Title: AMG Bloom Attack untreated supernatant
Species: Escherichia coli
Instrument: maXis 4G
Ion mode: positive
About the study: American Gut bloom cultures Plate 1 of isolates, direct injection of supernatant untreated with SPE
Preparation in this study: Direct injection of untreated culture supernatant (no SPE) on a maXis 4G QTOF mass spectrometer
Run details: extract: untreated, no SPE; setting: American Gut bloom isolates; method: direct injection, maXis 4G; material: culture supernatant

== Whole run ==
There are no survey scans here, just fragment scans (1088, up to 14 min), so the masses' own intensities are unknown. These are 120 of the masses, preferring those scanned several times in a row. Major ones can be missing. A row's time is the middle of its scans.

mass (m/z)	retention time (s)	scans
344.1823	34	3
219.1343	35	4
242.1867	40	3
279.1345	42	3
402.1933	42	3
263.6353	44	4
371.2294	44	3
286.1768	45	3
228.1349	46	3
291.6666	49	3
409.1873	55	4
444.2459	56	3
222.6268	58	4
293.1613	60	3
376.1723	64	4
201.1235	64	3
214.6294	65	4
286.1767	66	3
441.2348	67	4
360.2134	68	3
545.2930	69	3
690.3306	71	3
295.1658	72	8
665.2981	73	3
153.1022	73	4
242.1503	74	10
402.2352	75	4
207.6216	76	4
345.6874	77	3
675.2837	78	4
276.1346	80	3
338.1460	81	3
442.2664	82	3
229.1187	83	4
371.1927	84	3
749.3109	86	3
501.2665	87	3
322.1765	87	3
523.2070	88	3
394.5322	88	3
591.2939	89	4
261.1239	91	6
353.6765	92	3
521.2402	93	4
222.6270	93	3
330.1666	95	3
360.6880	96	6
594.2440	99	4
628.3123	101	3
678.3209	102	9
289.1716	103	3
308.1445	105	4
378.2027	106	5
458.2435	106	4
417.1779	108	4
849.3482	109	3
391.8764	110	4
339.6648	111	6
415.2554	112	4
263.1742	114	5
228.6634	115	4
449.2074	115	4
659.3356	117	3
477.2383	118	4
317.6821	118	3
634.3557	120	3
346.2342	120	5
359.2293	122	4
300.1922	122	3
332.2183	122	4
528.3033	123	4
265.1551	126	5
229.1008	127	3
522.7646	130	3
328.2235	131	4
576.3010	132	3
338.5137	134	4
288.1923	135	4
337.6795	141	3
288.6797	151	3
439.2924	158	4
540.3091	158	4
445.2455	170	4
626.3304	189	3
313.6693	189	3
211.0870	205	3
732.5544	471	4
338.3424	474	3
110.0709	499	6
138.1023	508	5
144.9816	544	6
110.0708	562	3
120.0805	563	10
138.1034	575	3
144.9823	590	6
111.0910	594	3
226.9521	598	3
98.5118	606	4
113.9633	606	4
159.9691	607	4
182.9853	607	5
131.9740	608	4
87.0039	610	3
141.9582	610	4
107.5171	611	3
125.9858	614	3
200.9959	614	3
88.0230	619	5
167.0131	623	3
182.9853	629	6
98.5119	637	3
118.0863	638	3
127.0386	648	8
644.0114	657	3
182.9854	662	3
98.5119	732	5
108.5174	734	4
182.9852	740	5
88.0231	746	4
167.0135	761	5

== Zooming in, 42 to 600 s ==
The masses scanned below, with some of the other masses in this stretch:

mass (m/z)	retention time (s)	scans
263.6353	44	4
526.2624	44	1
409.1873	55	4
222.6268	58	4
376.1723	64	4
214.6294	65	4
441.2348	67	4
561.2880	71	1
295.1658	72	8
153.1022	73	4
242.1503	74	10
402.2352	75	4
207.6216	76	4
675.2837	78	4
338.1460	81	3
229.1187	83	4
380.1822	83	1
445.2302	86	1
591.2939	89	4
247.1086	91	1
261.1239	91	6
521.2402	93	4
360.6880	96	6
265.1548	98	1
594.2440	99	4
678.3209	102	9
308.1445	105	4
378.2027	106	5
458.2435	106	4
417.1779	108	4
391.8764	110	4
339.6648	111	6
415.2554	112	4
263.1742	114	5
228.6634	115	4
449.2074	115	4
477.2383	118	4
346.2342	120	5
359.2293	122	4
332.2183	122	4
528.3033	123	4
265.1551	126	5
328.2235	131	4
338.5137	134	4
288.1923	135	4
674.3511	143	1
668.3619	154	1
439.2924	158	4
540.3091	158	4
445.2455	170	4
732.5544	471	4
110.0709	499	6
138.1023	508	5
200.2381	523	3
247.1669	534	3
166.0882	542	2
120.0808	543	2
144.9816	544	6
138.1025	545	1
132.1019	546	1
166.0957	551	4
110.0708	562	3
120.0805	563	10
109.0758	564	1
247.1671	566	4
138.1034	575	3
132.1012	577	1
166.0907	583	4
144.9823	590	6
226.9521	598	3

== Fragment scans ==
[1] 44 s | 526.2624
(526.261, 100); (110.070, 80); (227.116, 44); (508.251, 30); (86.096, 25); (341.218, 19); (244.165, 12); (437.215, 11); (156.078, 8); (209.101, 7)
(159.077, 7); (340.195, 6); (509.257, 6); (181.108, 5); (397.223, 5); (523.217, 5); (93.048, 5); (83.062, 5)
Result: Likely formula C22H35N7O8 ([M+H]+, ion C22H36N7O8+). Estimated probability 0.94. Class: Polypeptides.
Peaks:
  526.261 C22H36N7O8+ precursor
  508.251 C22H34N7O7+ (loss of H2O)
  437.215 C19H29N6O6+ (loss of C3H7NO2)
  244.165 C11H22N3O3+
  227.116 C12H13N5+•
  209.101 C8H17O6+
  181.108 C8H13N4O+
  159.077 C6H11N2O3+
  110.070 C5H8N3+
  86.096 C5H12N+
Structure candidates for C22H35N7O8 [M+H]+, most likely first:
  CCC(C)C(NC(=O)CNC(=O)C(N)CCC(=O)O)C(=O)NC(Cc1cnc[nH]1)C(=O)NC(C)C(=O)O (in silico): 0.14
  CC(C)CC(NC(=O)CNC(=O)C(N)CCC(=O)O)C(=O)NC(Cc1cnc[nH]1)C(=O)NC(C)C(=O)O: 0.08
  something else: 0.78

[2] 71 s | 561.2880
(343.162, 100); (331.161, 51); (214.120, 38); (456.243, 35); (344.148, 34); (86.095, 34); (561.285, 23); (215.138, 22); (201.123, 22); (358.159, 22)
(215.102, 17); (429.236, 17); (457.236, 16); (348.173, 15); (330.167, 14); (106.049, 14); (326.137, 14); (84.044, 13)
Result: Likely formula C23H40N6O10 ([M+H]+, ion C23H41N6O10+). Estimated probability 0.90.
Peaks:
  561.285 C23H41N6O10+ precursor
  348.173 C9H26N5O9+
  330.167 C14H24N3O6+
  326.137 C16H22O7+•
  215.102 C9H15N2O4+
  201.123 C9H17N2O3+
  106.049 C3H8NO3+
  84.044 C4H6NO+

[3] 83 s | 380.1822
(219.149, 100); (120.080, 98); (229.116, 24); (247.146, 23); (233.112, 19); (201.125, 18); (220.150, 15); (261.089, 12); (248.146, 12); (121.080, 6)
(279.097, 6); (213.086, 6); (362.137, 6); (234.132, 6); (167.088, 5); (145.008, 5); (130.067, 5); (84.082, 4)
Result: Likely formula C18H25N3O6 ([M+H]+, ion C18H26N3O6+). Estimated probability 0.95. Class: Polypeptides.
Peaks:
  279.097 C13H15N2O5+
  261.089 C16H11N3O+•
  234.132 C10H20NO5+
  233.112 C9H17N2O5+
  219.149 C13H19N2O+
  213.086 C9H13N2O4+
  201.125 C12H15N3+•
  120.080 C8H10N+
  84.082 C5H10N+
Structure candidates for C18H25N3O6 [M+H]+, most likely first:
  Phe-Val-Asp, CC(C)C(NC(=O)C(N)Cc1ccccc1)C(=O)NC(CC(=O)O)C(=O)O: 0.19
  something else: 0.81

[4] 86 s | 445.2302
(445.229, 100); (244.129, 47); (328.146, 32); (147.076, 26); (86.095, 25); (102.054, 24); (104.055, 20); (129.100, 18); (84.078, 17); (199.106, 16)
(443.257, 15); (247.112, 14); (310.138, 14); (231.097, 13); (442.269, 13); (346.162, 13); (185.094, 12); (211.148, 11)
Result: By mass alone: 147.076 C5H11N2O3+, 102.054 C4H8NO2+.

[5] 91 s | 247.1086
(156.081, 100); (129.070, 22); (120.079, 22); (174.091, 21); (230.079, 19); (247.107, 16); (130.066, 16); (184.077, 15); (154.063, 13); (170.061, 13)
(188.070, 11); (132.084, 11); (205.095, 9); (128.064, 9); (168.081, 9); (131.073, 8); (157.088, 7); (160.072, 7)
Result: Likely formula C13H14N2O3 ([M+H]+, ion C13H15N2O3+). Estimated probability 0.89.
Peaks:
  247.107 C13H15N2O3+ precursor
  188.070 C11H10NO2+ (loss of C2H5NO)
  174.091 C11H12NO+ (loss of C2H3NO2)
  170.061 C11H8NO+ (loss of C2H7NO2)
  168.081 C12H10N+ (loss of CH5NO3)
  156.081 C11H10N+ (loss of C2H5NO3)
  154.063 C8H10O3+•
  130.066 C9H8N+
  129.070 C10H9+
Structure candidates for C13H14N2O3 [M+H]+, most likely first:
  O=C(O)C1Cc2c([nH]c3ccccc23)C(CO)N1: 0.43
  2-amino-5-(1H-indol-3-yl)-4-oxopentanoic acid, NC(CC(=O)Cc1c[nH]c2ccccc12)C(=O)O: 0.04
  something else: 0.53

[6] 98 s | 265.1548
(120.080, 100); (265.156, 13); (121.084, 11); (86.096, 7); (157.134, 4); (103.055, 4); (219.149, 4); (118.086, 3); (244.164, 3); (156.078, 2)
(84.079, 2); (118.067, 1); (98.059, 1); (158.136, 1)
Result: Neutral formula C14H20N2O3 ([M+H]+); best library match Phenylalanylvaline, SMILES CC(C)C(NC(=O)C(N)Cc1ccccc1)C(=O)O. Compound class: Carboxylic acids and derivatives.
Peaks:
  265.156 C14H21N2O3+ precursor
  219.149 C13H19N2O+ (loss of CH2O2)
  120.080 C8H10N+ phenylalanine immonium
  118.086 C5H12NO2+
  103.055 C8H7+
  86.096 C5H12N+

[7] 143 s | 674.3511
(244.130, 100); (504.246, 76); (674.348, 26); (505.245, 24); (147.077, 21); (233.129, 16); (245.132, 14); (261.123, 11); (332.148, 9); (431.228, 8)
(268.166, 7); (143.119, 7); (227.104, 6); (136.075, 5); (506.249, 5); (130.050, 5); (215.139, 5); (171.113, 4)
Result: Likely formula C32H47N7O9 ([M+H]+, ion C32H48N7O9+). Estimated probability 0.96.
Peaks:
  674.348 C32H48N7O9+ precursor
  504.246 C24H34N5O7+
  268.166 C13H22N3O3+
  261.123 C14H17N2O3+
  233.129 C13H17N2O2+
  215.139 C10H19N2O3+
  171.113 C8H15N2O2+
  147.077 C5H11N2O3+
  136.075 C8H10NO+
  130.050 C5H8NO3+
Structure candidates for C32H47N7O9 [M+H]+, most likely first:
  CC(N)C(=O)NC(C(=O)N1CCCC1C(=O)NC(Cc1ccc(O)cc1)C(=O)N1CCCC1C(=O)NC(CCC(N)=O)C(=O)O)C(C)C: 0.51
  something else: 0.49

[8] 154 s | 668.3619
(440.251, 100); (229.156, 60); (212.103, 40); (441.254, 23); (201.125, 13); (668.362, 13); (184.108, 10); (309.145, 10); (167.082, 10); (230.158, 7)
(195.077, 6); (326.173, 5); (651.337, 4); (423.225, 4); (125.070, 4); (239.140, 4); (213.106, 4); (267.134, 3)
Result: Likely formula C30H49N7O10 ([M+H]+, ion C30H50N7O10+). Estimated probability 0.98. Class: Peptidomimetics.
Peaks:
  668.362 C30H50N7O10+ precursor
  651.337 C30H47N6O10+ (loss of NH3)
  440.251 C20H34N5O6+
  326.173 C16H20N7O+
  212.103 C9H14N3O3+
  195.077 C9H11N2O3+
  184.108 C8H14N3O2+
  167.082 C8H11N2O2+

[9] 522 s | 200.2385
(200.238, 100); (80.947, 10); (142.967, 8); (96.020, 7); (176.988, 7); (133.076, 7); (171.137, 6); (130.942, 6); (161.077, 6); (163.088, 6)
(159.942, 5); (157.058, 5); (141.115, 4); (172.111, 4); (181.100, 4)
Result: Tentative composition C13H30N+. This scan alone may not settle the call.

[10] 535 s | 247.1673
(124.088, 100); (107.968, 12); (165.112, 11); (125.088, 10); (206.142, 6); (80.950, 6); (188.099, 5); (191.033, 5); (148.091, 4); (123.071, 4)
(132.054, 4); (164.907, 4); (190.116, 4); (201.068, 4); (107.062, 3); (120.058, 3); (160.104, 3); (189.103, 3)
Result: Tentative composition C12H19N6+. This scan alone may not settle the call. Estimated probability 0.90.
Peaks:
  124.088 C6H10N3+

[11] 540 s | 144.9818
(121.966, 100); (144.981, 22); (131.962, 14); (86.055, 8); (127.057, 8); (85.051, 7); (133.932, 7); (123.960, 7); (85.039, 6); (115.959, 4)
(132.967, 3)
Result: The ion is C2H7ClO3P+. This scan alone may not settle the call. Much of the strong signal is not assigned to this ion.

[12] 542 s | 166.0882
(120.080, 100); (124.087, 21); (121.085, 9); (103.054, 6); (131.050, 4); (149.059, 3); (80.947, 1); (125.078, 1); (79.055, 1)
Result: By mass alone: 103.054 C8H7+.

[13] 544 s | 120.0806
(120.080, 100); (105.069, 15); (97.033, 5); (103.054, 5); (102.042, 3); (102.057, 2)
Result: The ion is C8H10N+.

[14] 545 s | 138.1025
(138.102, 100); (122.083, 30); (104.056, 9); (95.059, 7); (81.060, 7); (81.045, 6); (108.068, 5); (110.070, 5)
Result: Likely formula C7H11N3 ([M+H]+, ion C7H12N3+). Estimated probability 0.94.
Peaks:
  138.102 C7H12N3+ precursor
  122.083 C7H10N2+•
  108.068 C6H8N2+•
  81.045 C4H5N2+ (loss of C3H7N)

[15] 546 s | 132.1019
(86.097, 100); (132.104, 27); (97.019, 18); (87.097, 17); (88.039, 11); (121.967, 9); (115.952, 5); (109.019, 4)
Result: [M+H]+ of C6H13NO2; a weak lead is Leucine, CC(C)CC(N)C(=O)O or something close to it. Estimated probability 0.61.
Peaks:
  88.039 C3H6NO2+ (loss of C3H8)
  86.097 C5H12N+ (loss of CH2O2)

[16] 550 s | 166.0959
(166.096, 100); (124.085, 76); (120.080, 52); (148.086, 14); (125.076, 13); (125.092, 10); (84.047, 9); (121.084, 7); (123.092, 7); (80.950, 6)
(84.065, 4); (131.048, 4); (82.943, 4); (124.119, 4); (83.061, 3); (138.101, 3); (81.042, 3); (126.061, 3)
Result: Losses from the precursor: H2O to 148.086, C2H2O to 124.085. By mass alone: 148.086 C8H10N3+.

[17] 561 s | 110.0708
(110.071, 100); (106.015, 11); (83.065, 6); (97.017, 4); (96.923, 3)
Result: The ion is C5H8N3+. This scan alone may not settle the call.

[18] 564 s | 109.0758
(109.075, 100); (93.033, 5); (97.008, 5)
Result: The ion is C6H9N2+. This scan alone may not settle the call.

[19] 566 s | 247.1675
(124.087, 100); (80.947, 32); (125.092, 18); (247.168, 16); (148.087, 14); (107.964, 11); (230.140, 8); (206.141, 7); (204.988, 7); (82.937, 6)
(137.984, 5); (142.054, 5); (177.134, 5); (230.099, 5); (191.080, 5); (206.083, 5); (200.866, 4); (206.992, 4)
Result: Tentative composition C12H19N6+. This scan alone may not settle the call. Estimated probability 0.90.
Peaks:
  247.168 C12H19N6+ precursor
  230.140 C12H16N5+ (loss of NH3)
  148.087 C8H10N3+ (loss of C4H9N3)
  124.087 C6H10N3+

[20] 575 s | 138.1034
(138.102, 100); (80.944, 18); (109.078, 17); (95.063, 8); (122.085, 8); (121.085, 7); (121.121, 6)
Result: The ion is C7H12N3+. This scan alone may not settle the call.

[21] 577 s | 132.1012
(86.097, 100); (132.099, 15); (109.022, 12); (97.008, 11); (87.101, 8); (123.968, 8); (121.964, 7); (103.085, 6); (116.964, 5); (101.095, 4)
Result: Losses from the precursor: CH2O2 to 86.097. By mass alone: 86.097 C5H12N+.

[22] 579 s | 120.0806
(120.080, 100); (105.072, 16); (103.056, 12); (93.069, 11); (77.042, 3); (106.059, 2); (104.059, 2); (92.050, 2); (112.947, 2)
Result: The ion is C8H10N+. This scan alone may not settle the call.

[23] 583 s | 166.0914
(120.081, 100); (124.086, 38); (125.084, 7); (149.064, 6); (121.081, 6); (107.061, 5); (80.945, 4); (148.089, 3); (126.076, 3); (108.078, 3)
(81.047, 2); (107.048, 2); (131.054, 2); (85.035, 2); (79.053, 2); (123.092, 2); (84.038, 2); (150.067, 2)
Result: No annotation.

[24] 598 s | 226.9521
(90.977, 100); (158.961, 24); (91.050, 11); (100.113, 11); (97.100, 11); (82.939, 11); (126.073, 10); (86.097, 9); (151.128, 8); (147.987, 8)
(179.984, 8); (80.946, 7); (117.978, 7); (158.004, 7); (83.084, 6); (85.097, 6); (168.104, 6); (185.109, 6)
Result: Reads as salt cluster ion. This scan alone may not settle the call. Estimated probability 0.95.

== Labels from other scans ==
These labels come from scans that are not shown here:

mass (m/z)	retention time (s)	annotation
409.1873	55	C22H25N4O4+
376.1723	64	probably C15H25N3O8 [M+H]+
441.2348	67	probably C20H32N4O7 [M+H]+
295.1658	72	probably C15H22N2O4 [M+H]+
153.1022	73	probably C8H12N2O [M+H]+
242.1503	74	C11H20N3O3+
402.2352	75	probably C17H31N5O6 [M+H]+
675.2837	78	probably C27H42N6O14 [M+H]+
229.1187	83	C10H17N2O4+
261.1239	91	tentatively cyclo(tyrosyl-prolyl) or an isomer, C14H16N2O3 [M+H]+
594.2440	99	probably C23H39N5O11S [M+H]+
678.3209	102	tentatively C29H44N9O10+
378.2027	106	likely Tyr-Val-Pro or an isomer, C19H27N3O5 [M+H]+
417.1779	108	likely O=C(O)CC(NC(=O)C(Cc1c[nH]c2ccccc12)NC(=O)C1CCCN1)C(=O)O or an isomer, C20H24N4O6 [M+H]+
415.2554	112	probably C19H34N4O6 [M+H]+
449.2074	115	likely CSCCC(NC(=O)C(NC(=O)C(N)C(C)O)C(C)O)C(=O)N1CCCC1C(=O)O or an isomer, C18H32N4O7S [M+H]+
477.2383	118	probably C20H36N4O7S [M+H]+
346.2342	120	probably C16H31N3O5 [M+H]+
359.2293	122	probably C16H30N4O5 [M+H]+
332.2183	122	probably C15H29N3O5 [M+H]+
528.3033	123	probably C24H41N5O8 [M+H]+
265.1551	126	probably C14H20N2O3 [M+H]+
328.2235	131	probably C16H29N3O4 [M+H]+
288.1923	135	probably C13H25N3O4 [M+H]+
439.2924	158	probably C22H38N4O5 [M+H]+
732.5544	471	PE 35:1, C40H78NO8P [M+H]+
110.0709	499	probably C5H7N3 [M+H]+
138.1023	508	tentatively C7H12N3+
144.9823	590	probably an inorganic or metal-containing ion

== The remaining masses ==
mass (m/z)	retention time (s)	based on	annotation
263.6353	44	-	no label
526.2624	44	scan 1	probably C22H35N7O8 [M+H]+
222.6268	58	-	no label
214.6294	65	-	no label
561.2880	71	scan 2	probably C23H40N6O10 [M+H]+
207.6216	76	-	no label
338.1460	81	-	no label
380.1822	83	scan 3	probably C18H25N3O6 [M+H]+
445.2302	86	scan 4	no label
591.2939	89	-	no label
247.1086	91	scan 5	probably C13H14N2O3 [M+H]+
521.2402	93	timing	probably [2M+H]+ of the molecule that gives 261.1239 (tentatively cyclo(tyrosyl-prolyl) or an isomer)
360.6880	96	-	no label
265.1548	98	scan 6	putatively Phenylalanylvaline, C14H20N2O3 [M+H]+
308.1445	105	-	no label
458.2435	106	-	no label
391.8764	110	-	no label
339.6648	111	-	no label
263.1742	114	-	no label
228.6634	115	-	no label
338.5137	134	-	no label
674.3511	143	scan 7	probably C32H47N7O9 [M+H]+
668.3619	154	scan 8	probably C30H49N7O10 [M+H]+
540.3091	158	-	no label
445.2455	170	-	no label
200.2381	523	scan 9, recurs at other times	tentatively C13H30N+ (perhaps background, or a peak's tail)
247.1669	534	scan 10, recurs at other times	tentatively C12H19N6+ (perhaps background, or a peak's tail)
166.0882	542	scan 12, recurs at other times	no label (perhaps background, or a peak's tail)
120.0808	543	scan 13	probably C8H10N+
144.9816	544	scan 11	probably C2H7ClO3P+ (the spectrum may be mixed)
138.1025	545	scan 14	probably C7H11N3 [M+H]+
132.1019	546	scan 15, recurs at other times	tentatively Leucine or an isomer, C6H13NO2 [M+H]+ (perhaps background, or a peak's tail)
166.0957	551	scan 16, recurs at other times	no label (perhaps background, or a peak's tail)
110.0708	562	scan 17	probably C5H8N3+
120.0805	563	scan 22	probably C8H10N+
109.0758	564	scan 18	probably C6H9N2+
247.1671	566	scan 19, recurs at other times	tentatively C12H19N6+ (perhaps background, or a peak's tail)
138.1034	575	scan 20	probably C7H12N3+
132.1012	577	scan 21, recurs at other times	no label (perhaps background, or a peak's tail)
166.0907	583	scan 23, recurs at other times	no label (perhaps background, or a peak's tail)
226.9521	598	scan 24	probably a salt cluster ion

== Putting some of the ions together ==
- At 91 s, 2 masses probably come from one molecule, tentatively cyclo(tyrosyl-prolyl) or an isomer (C14H16N2O3): 261.1239 [M+H]+ and 521.2402 [2M+H]+.